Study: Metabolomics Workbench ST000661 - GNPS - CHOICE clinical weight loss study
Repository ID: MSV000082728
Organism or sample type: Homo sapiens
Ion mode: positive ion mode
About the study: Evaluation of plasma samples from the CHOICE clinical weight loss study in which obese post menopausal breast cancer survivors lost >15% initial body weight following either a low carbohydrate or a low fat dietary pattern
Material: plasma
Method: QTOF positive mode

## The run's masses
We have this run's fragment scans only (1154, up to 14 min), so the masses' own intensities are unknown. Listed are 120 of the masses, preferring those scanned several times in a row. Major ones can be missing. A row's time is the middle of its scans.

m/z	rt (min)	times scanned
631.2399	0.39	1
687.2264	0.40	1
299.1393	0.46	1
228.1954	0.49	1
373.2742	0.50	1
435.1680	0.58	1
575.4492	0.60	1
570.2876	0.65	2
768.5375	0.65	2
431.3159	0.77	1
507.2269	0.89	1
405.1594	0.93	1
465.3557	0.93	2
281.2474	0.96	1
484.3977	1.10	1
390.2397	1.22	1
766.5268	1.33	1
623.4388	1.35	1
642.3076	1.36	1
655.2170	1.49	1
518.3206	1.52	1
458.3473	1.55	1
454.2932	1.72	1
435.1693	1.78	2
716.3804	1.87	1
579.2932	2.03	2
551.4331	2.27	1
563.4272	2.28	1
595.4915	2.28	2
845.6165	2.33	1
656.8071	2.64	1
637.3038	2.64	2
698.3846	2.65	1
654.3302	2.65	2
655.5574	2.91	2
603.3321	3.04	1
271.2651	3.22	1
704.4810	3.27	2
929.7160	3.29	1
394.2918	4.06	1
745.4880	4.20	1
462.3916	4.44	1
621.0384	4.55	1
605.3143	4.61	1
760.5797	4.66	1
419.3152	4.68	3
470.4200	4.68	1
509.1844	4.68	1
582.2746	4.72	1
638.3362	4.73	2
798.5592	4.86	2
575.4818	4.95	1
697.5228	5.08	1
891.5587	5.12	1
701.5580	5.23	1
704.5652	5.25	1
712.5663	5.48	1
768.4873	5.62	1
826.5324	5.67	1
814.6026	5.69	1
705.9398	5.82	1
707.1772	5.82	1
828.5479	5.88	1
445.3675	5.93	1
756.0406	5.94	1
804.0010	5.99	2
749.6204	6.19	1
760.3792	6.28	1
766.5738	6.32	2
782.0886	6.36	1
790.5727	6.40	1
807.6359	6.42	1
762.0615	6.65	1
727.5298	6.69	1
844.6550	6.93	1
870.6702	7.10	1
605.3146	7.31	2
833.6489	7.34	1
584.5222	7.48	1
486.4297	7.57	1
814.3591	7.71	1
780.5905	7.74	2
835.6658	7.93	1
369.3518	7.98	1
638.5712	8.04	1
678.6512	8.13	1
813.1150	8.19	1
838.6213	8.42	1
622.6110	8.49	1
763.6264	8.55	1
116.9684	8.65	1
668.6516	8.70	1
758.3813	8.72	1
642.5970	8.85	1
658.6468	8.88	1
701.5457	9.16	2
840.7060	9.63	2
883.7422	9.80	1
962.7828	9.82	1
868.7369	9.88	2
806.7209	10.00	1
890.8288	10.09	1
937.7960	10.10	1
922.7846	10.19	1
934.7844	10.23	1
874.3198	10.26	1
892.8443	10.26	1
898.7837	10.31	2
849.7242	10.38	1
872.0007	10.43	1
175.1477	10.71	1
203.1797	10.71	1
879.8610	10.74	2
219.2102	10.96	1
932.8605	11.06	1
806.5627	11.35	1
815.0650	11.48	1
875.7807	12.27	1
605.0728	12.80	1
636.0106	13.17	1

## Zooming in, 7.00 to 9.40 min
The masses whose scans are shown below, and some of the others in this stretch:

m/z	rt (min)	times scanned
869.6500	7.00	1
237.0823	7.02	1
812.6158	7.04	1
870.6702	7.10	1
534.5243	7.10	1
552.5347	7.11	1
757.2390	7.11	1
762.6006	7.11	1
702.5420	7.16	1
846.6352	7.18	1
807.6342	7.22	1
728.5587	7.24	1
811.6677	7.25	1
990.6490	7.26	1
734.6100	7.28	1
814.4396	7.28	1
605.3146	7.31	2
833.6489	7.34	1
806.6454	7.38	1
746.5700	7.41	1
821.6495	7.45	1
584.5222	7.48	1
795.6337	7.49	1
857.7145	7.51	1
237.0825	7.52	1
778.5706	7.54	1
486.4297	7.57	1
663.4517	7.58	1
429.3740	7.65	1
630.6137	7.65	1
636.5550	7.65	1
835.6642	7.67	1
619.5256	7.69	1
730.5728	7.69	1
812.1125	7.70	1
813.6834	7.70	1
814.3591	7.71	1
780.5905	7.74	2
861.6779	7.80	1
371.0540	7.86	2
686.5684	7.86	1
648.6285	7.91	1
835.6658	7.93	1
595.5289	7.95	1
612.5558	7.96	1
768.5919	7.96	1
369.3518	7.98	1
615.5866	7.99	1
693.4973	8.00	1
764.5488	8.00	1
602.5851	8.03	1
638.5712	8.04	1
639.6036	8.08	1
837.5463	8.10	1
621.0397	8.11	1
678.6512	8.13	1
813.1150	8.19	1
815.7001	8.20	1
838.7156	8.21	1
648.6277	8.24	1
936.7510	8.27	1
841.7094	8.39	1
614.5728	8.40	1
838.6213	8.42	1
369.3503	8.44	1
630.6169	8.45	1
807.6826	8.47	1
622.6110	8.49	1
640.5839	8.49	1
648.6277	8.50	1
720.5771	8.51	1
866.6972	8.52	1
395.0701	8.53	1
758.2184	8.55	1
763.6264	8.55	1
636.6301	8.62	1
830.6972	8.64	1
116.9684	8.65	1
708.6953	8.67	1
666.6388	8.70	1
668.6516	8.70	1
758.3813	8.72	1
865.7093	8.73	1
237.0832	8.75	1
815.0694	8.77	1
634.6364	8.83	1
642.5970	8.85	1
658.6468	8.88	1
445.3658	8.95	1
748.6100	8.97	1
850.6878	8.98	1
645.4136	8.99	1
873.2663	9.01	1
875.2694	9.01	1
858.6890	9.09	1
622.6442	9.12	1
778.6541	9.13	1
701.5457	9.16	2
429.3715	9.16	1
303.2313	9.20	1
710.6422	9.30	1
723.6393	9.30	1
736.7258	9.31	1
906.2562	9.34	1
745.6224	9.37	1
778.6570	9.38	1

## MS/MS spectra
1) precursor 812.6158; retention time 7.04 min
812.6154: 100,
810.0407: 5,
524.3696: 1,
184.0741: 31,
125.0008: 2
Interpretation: Fragments are those of a phosphatidylcholine. Mass fits PC 38:3, C46H86NO8P, as [M+H]+. Only the total of carbons and double bonds is known.
Peaks: 125.0008 C2H6O4P+; 184.0741 C5H15NO4P+; 524.3696 C26H55NO7P+; 812.6154 precursor

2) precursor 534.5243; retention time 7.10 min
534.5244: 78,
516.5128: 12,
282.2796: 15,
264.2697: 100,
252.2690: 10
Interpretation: Ion formula C35H68NO2+; adduct and structure open. (p = 1.00). Class: Sphingolipids.
Peaks: 252.2690 C17H34N+; 264.2697 C18H34N+; 282.2796 C18H36NO+; 516.5128 C35H66NO+ (H2O lost); 534.5244 precursor

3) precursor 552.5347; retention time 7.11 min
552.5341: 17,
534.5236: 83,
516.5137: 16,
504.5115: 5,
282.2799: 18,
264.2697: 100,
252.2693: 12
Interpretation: ceramide; Cer 18:1;O2/17:0; C35H69NO3; [M+H]+. Double-bond positions are not determined.
Peaks: 252.2693 C17H34N+; 264.2697 C18H34N+; 282.2799 C18H36NO+; 516.5137 C35H66NO+ (2 H2O lost); 534.5236 C35H68NO2+ (H2O lost); 552.5341 precursor

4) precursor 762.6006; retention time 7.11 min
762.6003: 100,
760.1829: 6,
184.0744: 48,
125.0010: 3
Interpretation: PC 34:0, C42H84NO8P, [M+H]+; phosphatidylcholine by its class-specific fragments.
Peaks: 125.0010 C2H6O4P+; 184.0744 C5H15NO4P+; 762.6003 precursor

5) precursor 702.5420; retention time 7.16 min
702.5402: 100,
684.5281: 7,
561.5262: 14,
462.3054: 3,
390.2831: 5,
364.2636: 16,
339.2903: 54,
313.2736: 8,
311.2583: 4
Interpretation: Ion C39H77NO7P+, likely [M+H]+ of C39H76NO7P; structure open. (p = 1.00). Class: Glycerophospholipids.
Peaks: 311.2583 C19H35O3+; 313.2736 C19H37O3+; 339.2903 C21H39O3+; 561.5262 C37H69O3+ (C2H8NO4P lost); 702.5402 precursor

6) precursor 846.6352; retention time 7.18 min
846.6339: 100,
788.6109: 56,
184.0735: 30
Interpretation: Level 3: PC O-42:7 | C50H88NO7P | [M+H]+. Sum composition; the individual chains are not resolved.
Peaks: 184.0735 C5H15NO4P+; 788.6109 C48H85O6P+•; 846.6339 precursor

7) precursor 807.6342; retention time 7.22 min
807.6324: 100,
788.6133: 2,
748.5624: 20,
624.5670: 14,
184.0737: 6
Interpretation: [M+Na]+ of SM 40:2;O2, C45H89N2O6P. (p = 0.99).
Peaks: 748.5624 C42H80NNaO6P+ (C3H9N lost); 807.6324 precursor

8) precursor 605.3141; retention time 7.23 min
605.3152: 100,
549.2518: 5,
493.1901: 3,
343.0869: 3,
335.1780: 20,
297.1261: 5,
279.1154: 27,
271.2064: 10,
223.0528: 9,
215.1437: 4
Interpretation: Tentative: Bis (2,4-di-tert-butylphenyl) pentaerythritol diphosphite (C33H50O6P2, [M+H]+), CC(C)(C)c1ccc(OP2OCC3(CO2)COP(Oc2ccc(C(C)(C)C)cc2C(C)(C)C)OC3)c(C(C)(C)C)c1, or a close isomer.
Peaks: 215.1437 C15H19O+; 223.0528 C11H12O3P+; 271.2064 C19H27O+; 279.1154 C15H20O3P+; 335.1780 C19H28O3P+; 605.3152 precursor

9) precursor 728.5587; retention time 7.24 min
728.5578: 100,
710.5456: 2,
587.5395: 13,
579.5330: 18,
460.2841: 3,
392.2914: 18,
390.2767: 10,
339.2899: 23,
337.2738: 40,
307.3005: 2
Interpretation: [M+H]+ of PE O-36:3, C41H78NO7P. (p = 0.95).
Peaks: 307.3005 C21H39O+; 337.2738 C21H37O3+; 339.2899 C21H39O3+; 390.2767 C20H41NO4P+; 392.2914 C20H43NO4P+; 460.2841 C23H43NO6P+; 579.5330 C37H71O4+ (C4H8NO3P lost); 587.5395 C39H71O3+ (C2H8NO4P lost); 728.5578 precursor

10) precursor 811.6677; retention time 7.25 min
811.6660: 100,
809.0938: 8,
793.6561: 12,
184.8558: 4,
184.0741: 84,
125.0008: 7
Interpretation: Level 3: SM 42:3;O2 | C47H91N2O6P | [M+H]+.
Peaks: 125.0008 C2H6O4P+; 184.0741 C5H15NO4P+; 793.6561 C47H90N2O5P+ (H2O lost); 811.6660 precursor

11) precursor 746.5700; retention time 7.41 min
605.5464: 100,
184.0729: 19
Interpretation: Ion formula C41H81NO8P+; adduct and structure open. (p = 0.99). Class: Glycerophospholipids.
Peaks: 184.0729 C5H15NO4P+

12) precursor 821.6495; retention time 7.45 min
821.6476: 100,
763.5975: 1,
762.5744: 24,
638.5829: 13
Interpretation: Ion C46H91N2NaO6P+, likely [M+Na]+ of C46H91N2O6P; structure open. (p = 0.99). Class: Sphingolipids.
Peaks: 762.5744 C43H82NNaO6P+ (C3H9N lost); 763.5975 C44H85NaO6P+ (C2H6N2 lost); 821.6476 precursor

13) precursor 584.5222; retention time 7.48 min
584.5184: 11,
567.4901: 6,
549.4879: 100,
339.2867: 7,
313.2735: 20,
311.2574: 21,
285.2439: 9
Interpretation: Lipid: DG 32:1 (C35H66O5, [M+NH4]+). Sum composition; the individual chains are not resolved.
Peaks: 285.2439 C17H33O3+; 311.2574 C19H35O3+; 313.2735 C19H37O3+; 549.4879 C35H65O4+ (H2O + NH3 lost)

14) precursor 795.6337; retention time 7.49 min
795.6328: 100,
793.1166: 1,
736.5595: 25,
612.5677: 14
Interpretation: Ion C44H89N2NaO6P+, likely [M+Na]+ of C44H89N2O6P; structure open. (p = 0.95). Class: Sphingolipids.
Peaks: 736.5595 C41H80NNaO6P+ (C3H9N lost); 795.6328 precursor

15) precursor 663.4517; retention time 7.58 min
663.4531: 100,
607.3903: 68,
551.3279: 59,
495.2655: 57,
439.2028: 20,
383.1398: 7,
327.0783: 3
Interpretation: [M+H]+ of Tris(2,4-di-tert-butylphenyl)phosphate (C42H63O4P); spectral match. CC(C)(C)c1ccc(OP(=O)(Oc2ccc(C(C)(C)C)cc2C(C)(C)C)Oc2ccc(C(C)(C)C)cc2C(C)(C)C)c(C(C)(C)C)c1 Regioisomers cannot be ruled out by MS2. Belongs to Organic acids and derivatives > Organic phosphoric acids and derivatives.
Peaks: 383.1398 C22H24O4P+; 439.2028 C26H32O4P+; 495.2655 C30H40O4P+ (C12H24 lost); 551.3279 C34H48O4P+ (C8H16 lost); 607.3903 C38H56O4P+ (C4H8 lost); 663.4531 precursor

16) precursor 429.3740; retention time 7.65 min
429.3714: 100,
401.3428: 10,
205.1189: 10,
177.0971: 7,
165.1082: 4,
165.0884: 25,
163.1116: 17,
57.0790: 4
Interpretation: Ion formula C29H49O2+; adduct and structure open. This scan alone may not settle the call.

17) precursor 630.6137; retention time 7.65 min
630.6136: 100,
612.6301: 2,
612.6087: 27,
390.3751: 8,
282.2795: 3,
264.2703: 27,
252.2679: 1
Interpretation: [M+H-H2O]+ of Cer 18:1;O2/24:1, C42H81NO3 (rule-based lipid annotation).
Peaks: 252.2679 C17H34N+; 264.2703 C18H34N+; 282.2795 C18H36NO+; 390.3751 C26H48NO+; 612.6087 C42H78NO+ (H2O lost); 630.6136 precursor

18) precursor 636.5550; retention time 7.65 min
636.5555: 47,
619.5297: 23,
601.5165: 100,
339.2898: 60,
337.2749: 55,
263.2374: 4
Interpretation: [M+NH4]+ of DG 18:1_18:2, C39H70O5 (rule-based lipid annotation). Double-bond positions are not determined.
Peaks: 263.2374 C18H31O+; 337.2749 C21H37O3+; 339.2898 C21H39O3+; 619.5297 C39H71O5+ (NH3 lost); 636.5555 precursor

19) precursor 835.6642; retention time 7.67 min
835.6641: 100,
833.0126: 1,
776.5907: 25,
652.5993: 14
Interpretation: [M+Na]+ of SM 42:2;O2, C47H93N2O6P. (p = 0.99).
Peaks: 776.5907 C44H84NNaO6P+ (C3H9N lost); 835.6641 precursor

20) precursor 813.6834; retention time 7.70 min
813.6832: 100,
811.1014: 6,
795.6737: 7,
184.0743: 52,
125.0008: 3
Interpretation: Comes out with scan 19, and together they fit one molecule, C47H93N2O6P, as [M+Na]+ there and [M+H]+ here. SM 42:2;O2, C47H93N2O6P, [M+H]+; sphingomyelin by its class-specific fragments. Sum composition; the individual chains are not resolved.
Peaks: 125.0008 C2H6O4P+; 184.0743 C5H15NO4P+; 795.6737 C47H92N2O5P+ (H2O lost); 813.6832 precursor

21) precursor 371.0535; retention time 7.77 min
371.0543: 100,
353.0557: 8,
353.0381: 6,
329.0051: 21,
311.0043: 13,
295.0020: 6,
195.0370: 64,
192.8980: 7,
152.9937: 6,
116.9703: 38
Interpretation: Likely metal adduct ion. (p = 0.78)

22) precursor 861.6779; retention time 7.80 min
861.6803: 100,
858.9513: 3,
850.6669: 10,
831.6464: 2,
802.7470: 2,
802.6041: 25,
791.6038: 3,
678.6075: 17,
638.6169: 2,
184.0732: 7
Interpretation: Best ion formula, uncertain: C49H95N2NaO6P+. Another ion of the same compound would help confirm this.

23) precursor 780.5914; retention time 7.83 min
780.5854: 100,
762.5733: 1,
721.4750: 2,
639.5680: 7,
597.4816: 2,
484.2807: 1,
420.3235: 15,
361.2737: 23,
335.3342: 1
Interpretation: Tentative: PE O-40:5 (C45H82NO7P, [M+H]+). (ether phosphatidylethanolamine).
Peaks: 361.2737 C23H37O3+; 420.3235 C22H47NO4P+; 484.2807 C25H43NO6P+; 780.5854 precursor

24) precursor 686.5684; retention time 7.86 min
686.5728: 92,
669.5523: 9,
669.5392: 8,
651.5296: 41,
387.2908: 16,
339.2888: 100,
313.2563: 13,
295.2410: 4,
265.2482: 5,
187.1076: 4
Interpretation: Ion C43H76NO5+, likely [M+NH4]+ of C43H72O5; structure open. (p = 0.89). Class: Glycerolipids. This scan alone may not settle the call.
Peaks: 295.2410 C22H31+; 339.2888 C21H39O3+; 387.2908 C25H39O3+; 686.5728 precursor

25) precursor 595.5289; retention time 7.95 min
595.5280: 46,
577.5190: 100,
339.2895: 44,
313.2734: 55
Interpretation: Best ion formula, uncertain: C37H71O5+.
Peaks: 313.2734 C19H37O3+; 339.2895 C21H39O3+; 577.5190 C37H69O4+ (H2O lost); 595.5280 precursor

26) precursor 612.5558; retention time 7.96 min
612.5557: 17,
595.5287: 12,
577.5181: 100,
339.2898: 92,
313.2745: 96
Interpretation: [M+NH4]+ of DG 16:0_18:1, C37H70O5 (rule-based lipid annotation). Chain lengths come from the fragments; sn-positions and double-bond positions are open.
Peaks: 313.2745 C19H37O3+; 339.2898 C21H39O3+; 577.5181 C37H69O4+ (H2O + NH3 lost); 595.5287 C37H71O5+ (NH3 lost); 612.5557 precursor

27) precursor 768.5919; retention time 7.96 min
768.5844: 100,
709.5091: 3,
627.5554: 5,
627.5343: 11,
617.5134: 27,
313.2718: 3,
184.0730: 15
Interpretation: Lipid: PC O-36:4 (C44H82NO7P, [M+H]+).
Peaks: 184.0730 C5H15NO4P+; 627.5343 C41H71O4+; 768.5844 precursor

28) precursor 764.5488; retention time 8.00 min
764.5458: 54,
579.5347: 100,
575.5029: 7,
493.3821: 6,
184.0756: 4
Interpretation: Ion formula C40H79NO10P+; adduct and structure open. (p = 1.00). Class: Glycerophospholipids.
Peaks: 184.0756 C12H10NO+; 575.5029 C37H67O4+; 579.5347 C37H71O4+ (C3H8NO6P lost); 764.5458 precursor

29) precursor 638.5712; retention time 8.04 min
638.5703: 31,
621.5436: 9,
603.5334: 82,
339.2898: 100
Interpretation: The fragments point to diacylglycerol: DG 18:1_18:1, C39H72O5, [M+NH4]+.
Peaks: 339.2898 C21H39O3+; 603.5334 C39H71O4+ (H2O + NH3 lost); 621.5436 C39H73O5+ (NH3 lost); 638.5703 precursor

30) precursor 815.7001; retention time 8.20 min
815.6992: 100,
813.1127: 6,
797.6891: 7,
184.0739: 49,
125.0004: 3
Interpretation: Fragments are those of a sphingomyelin. Mass fits SM 42:1;O2, C47H95N2O6P, as [M+H]+. Sum composition; the individual chains are not resolved.
Peaks: 125.0004 C2H6O4P+; 184.0739 C5H15NO4P+; 797.6891 C47H94N2O5P+ (H2O lost); 815.6992 precursor

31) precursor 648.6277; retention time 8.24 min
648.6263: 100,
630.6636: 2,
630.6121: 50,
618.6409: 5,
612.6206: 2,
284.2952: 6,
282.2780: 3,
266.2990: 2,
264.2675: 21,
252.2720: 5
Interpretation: [M+H]+ of Cer 18:1;O2/24:1, C42H81NO3 (rule-based lipid annotation). Double-bond positions are not determined.
Peaks: 284.2952 C18H38NO+; 648.6263 precursor

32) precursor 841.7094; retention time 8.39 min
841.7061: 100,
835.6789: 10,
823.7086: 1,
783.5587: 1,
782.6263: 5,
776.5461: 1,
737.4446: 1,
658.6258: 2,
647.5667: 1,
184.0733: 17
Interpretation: sphingomyelin; SM 44:2;O2; C49H97N2O6P; [M+H]+. Sum composition; the individual chains are not resolved.
Peaks: 184.0733 C5H15NO4P+; 658.6258 C40H85NO3P+ (C9H13NO3 lost); 823.7086 C49H96N2O5P+ (H2O lost)

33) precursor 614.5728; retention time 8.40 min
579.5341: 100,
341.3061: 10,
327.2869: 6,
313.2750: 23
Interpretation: Fragments are those of a diacylglycerol. Mass fits DG 16:0_18:0, C37H72O5, as [M+NH4]+.
Peaks: 313.2750 C19H37O3+; 341.3061 C21H41O3+; 579.5341 C37H71O4+ (H2O + NH3 lost)

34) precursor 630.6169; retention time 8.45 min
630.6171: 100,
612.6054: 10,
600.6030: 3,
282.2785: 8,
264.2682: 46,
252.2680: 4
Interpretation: Ion formula C42H80NO2+; adduct and structure open. (p = 1.00). Class: Sphingolipids.
Peaks: 252.2680 C17H34N+; 264.2682 C18H34N+; 282.2785 C18H36NO+

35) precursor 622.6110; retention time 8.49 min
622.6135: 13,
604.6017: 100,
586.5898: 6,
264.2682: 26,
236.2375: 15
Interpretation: Ion C40H80NO3+, likely [M+H]+ of C40H79NO3; structure open. (p = 0.99). Class: Sphingolipids.
Peaks: 236.2375 C16H30N+; 264.2682 C18H34N+; 604.6017 C40H78NO2+ (H2O lost); 622.6135 precursor

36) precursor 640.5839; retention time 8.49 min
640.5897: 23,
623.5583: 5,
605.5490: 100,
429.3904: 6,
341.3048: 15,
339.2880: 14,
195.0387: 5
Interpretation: Ion C39H78NO5+, likely [M+NH4]+ of C39H74O5; structure open. (p = 0.98). Class: Glycerolipids.
Peaks: 341.3048 C21H41O3+; 605.5490 C39H73O4+ (H2O + NH3 lost); 640.5897 precursor

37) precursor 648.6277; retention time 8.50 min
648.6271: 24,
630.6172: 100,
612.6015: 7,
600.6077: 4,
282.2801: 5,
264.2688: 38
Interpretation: Level 3: Cer 18:1;O2/24:1 | C42H81NO3 | [M+H]+.
Peaks: 264.2688 C18H34N+; 282.2801 C18H36NO+; 600.6077 C41H78NO+ (CH4O2 lost); 630.6172 C42H80NO2+ (H2O lost); 648.6271 precursor

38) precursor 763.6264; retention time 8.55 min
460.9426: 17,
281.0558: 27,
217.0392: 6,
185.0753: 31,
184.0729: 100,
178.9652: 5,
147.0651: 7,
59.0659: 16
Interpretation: Ion C42H88N2O7P+, likely [M+H]+ of C42H87N2O7P; structure open. (p = 0.72).
Peaks: 147.0651 C6H11O4+; 184.0729 C5H15NO4P+

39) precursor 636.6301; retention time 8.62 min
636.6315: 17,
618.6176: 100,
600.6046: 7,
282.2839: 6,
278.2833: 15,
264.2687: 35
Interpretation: Ion C41H82NO3+, likely [M+H]+ of C41H81NO3; structure open. (p = 0.99). Class: Sphingolipids.
Peaks: 264.2687 C18H34N+; 278.2833 C19H36N+; 618.6176 C41H80NO2+ (H2O lost); 636.6315 precursor

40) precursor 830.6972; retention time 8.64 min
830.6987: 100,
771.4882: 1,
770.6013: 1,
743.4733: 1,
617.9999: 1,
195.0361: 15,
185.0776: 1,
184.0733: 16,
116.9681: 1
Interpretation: Level 3: PC O-40:1 | C48H96NO7P | [M+H]+.
Peaks: 184.0733 C5H15NO4P+; 830.6987 precursor

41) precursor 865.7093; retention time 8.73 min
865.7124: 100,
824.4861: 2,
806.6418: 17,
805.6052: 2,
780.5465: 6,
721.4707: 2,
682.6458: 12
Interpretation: Probably SM 44:1;O2, C49H99N2O6P, as [M+Na]+. (p = 0.90).
Peaks: 806.6418 C46H90NNaO6P+ (C3H9N lost); 865.7124 precursor

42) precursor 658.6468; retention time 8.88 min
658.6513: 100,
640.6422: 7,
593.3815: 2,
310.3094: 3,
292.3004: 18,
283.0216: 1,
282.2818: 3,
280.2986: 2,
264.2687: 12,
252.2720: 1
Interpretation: Level 3: Cer 44:2;O2 | C44H85NO3 | [M+H-H2O]+. Sum composition; the individual chains are not resolved.
Peaks: 264.2687 C18H34N+; 292.3004 C20H38N+; 310.3094 C20H40NO+; 640.6422 C44H82NO+ (H2O lost); 658.6513 precursor

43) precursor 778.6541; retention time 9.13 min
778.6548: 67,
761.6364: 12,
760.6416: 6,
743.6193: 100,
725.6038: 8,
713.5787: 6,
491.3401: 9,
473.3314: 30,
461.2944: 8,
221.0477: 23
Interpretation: Best ion formula, uncertain: C47H88NO7+. The call may need more than this one scan. (p = 0.51).
Peaks: 743.6193 C47H83O6+ (H2O + NH3 lost); 778.6548 precursor

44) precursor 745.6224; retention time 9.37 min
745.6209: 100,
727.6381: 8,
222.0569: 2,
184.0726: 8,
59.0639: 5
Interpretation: Best ion formula, uncertain: C42H86N2O6P+.

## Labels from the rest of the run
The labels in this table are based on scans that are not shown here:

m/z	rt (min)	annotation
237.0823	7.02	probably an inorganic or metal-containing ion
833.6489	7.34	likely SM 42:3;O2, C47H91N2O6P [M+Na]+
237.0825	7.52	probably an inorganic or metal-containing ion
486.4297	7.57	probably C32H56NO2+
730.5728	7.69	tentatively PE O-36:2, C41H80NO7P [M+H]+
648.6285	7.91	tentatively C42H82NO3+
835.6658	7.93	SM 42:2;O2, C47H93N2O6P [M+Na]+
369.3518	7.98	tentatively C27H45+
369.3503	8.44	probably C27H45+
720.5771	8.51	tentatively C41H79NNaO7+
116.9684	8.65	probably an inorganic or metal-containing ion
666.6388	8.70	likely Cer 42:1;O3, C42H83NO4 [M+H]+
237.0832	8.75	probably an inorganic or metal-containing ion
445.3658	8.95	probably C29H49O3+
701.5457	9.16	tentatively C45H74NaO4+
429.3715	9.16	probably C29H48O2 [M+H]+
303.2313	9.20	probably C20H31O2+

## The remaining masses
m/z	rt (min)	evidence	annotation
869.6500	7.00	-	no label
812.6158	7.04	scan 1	PC 38:3, C46H86NO8P [M+H]+
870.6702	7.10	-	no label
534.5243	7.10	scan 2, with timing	probably [M+H-H2O]+ of the molecule that gives 552.5347 (Cer 18:1;O2/17:0)
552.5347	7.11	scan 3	Cer 18:1;O2/17:0, C35H69NO3 [M+H]+
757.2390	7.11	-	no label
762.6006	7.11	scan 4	PC 34:0, C42H84NO8P [M+H]+
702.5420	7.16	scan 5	probably C39H76NO7P [M+H]+
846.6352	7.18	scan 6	PC O-42:7, C50H88NO7P [M+H]+
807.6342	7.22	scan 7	SM 40:2;O2, C45H89N2O6P [M+Na]+
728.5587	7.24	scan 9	PE O-36:3, C41H78NO7P [M+H]+
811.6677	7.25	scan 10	SM 42:3;O2, C47H91N2O6P [M+H]+
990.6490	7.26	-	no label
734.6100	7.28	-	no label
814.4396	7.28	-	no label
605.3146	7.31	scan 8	tentatively Bis (2,4-di-tert-butylphenyl) pentaerythritol diphosphite or an isomer, C33H50O6P2 [M+H]+, usually a lab contaminant
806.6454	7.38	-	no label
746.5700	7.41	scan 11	C41H81NO8P+
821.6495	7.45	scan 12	probably C46H91N2O6P [M+Na]+
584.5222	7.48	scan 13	DG 32:1, C35H66O5 [M+NH4]+
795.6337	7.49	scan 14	probably C44H89N2O6P [M+Na]+
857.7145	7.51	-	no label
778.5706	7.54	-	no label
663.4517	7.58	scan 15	putatively Tris(2,4-di-tert-butylphenyl)phosphate, C42H63O4P [M+H]+, usually a lab contaminant
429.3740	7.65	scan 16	probably C29H49O2+
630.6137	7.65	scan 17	Cer 18:1;O2/24:1, C42H81NO3 [M+H-H2O]+
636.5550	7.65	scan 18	DG 18:1_18:2, C39H70O5 [M+NH4]+
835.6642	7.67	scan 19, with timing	probably [M+Na]+ of the molecule that gives 813.6834 (SM 42:2;O2)
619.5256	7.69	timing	probably [M+H]+ of the molecule that gives 636.5550 (DG 18:1_18:2)
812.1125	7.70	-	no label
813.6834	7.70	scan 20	SM 42:2;O2, C47H93N2O6P [M+H]+
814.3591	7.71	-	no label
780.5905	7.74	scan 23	tentatively PE O-40:5 or an isomer, C45H82NO7P [M+H]+
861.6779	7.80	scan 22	tentatively C49H95N2NaO6P+
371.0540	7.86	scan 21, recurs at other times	probably a metal adduct ion (perhaps background, or a peak's tail)
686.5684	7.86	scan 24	probably C43H72O5 [M+NH4]+
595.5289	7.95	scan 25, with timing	probably [M+H]+ of the molecule that gives 612.5558 (DG 16:0_18:1)
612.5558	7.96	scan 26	DG 16:0_18:1, C37H70O5 [M+NH4]+
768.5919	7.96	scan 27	PC O-36:4, C44H82NO7P [M+H]+
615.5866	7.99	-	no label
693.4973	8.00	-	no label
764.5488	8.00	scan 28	C40H79NO10P+
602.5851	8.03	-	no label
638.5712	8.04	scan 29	DG 18:1_18:1, C39H72O5 [M+NH4]+
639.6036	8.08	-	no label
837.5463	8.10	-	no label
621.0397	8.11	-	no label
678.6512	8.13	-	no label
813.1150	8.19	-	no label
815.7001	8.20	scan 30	SM 42:1;O2, C47H95N2O6P [M+H]+
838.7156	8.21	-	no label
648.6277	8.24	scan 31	Cer 18:1;O2/24:1, C42H81NO3 [M+H]+
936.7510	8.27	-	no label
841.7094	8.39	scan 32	SM 44:2;O2, C49H97N2O6P [M+H]+
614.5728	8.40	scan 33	DG 16:0_18:0, C37H72O5 [M+NH4]+
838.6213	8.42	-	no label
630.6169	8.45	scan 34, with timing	probably [M+H-H2O]+ of the molecule that gives 648.6277 (Cer 18:1;O2/24:1)
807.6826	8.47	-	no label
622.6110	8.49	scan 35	probably C40H79NO3 [M+H]+
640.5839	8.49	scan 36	probably C39H74O5 [M+NH4]+
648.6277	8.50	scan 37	Cer 18:1;O2/24:1, C42H81NO3 [M+H]+
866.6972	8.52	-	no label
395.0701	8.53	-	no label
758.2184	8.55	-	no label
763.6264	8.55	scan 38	probably C42H87N2O7P [M+H]+
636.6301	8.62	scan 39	probably C41H81NO3 [M+H]+
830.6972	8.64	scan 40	PC O-40:1, C48H96NO7P [M+H]+
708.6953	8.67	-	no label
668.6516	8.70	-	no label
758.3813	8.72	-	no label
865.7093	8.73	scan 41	likely SM 44:1;O2, C49H99N2O6P [M+Na]+
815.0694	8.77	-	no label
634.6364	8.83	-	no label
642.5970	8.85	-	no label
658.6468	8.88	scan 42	Cer 44:2;O2, C44H85NO3 [M+H-H2O]+
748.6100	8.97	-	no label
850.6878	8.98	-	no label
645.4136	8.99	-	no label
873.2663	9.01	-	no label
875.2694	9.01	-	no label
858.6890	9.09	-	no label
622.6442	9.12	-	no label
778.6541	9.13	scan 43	tentatively C47H88NO7+
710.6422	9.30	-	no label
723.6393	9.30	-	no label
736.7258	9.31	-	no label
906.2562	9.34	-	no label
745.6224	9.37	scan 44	tentatively C42H86N2O6P+
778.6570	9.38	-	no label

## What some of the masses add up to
- At 7.11 min, 2 masses probably come from one molecule, Cer 18:1;O2/17:0 (C35H69NO3): 552.5347 [M+H]+ and 534.5243 [M+H-H2O]+.
- At 7.65 min, 2 masses probably come from one molecule, DG 18:1_18:2 (C39H70O5): 636.5550 [M+NH4]+ and 619.5256 [M+H]+.
- At 7.70 min, 2 masses probably come from one molecule, SM 42:2;O2 (C47H93N2O6P): 813.6834 [M+H]+ and 835.6642 [M+Na]+.
- At 7.96 min, 2 masses probably come from one molecule, DG 16:0_18:1 (C37H70O5): 612.5558 [M+NH4]+ and 595.5289 [M+H]+.
- At 8.50 min, 2 masses probably come from one molecule, Cer 18:1;O2/24:1 (C42H81NO3): 648.6277 [M+H]+ and 630.6169 [M+H-H2O]+.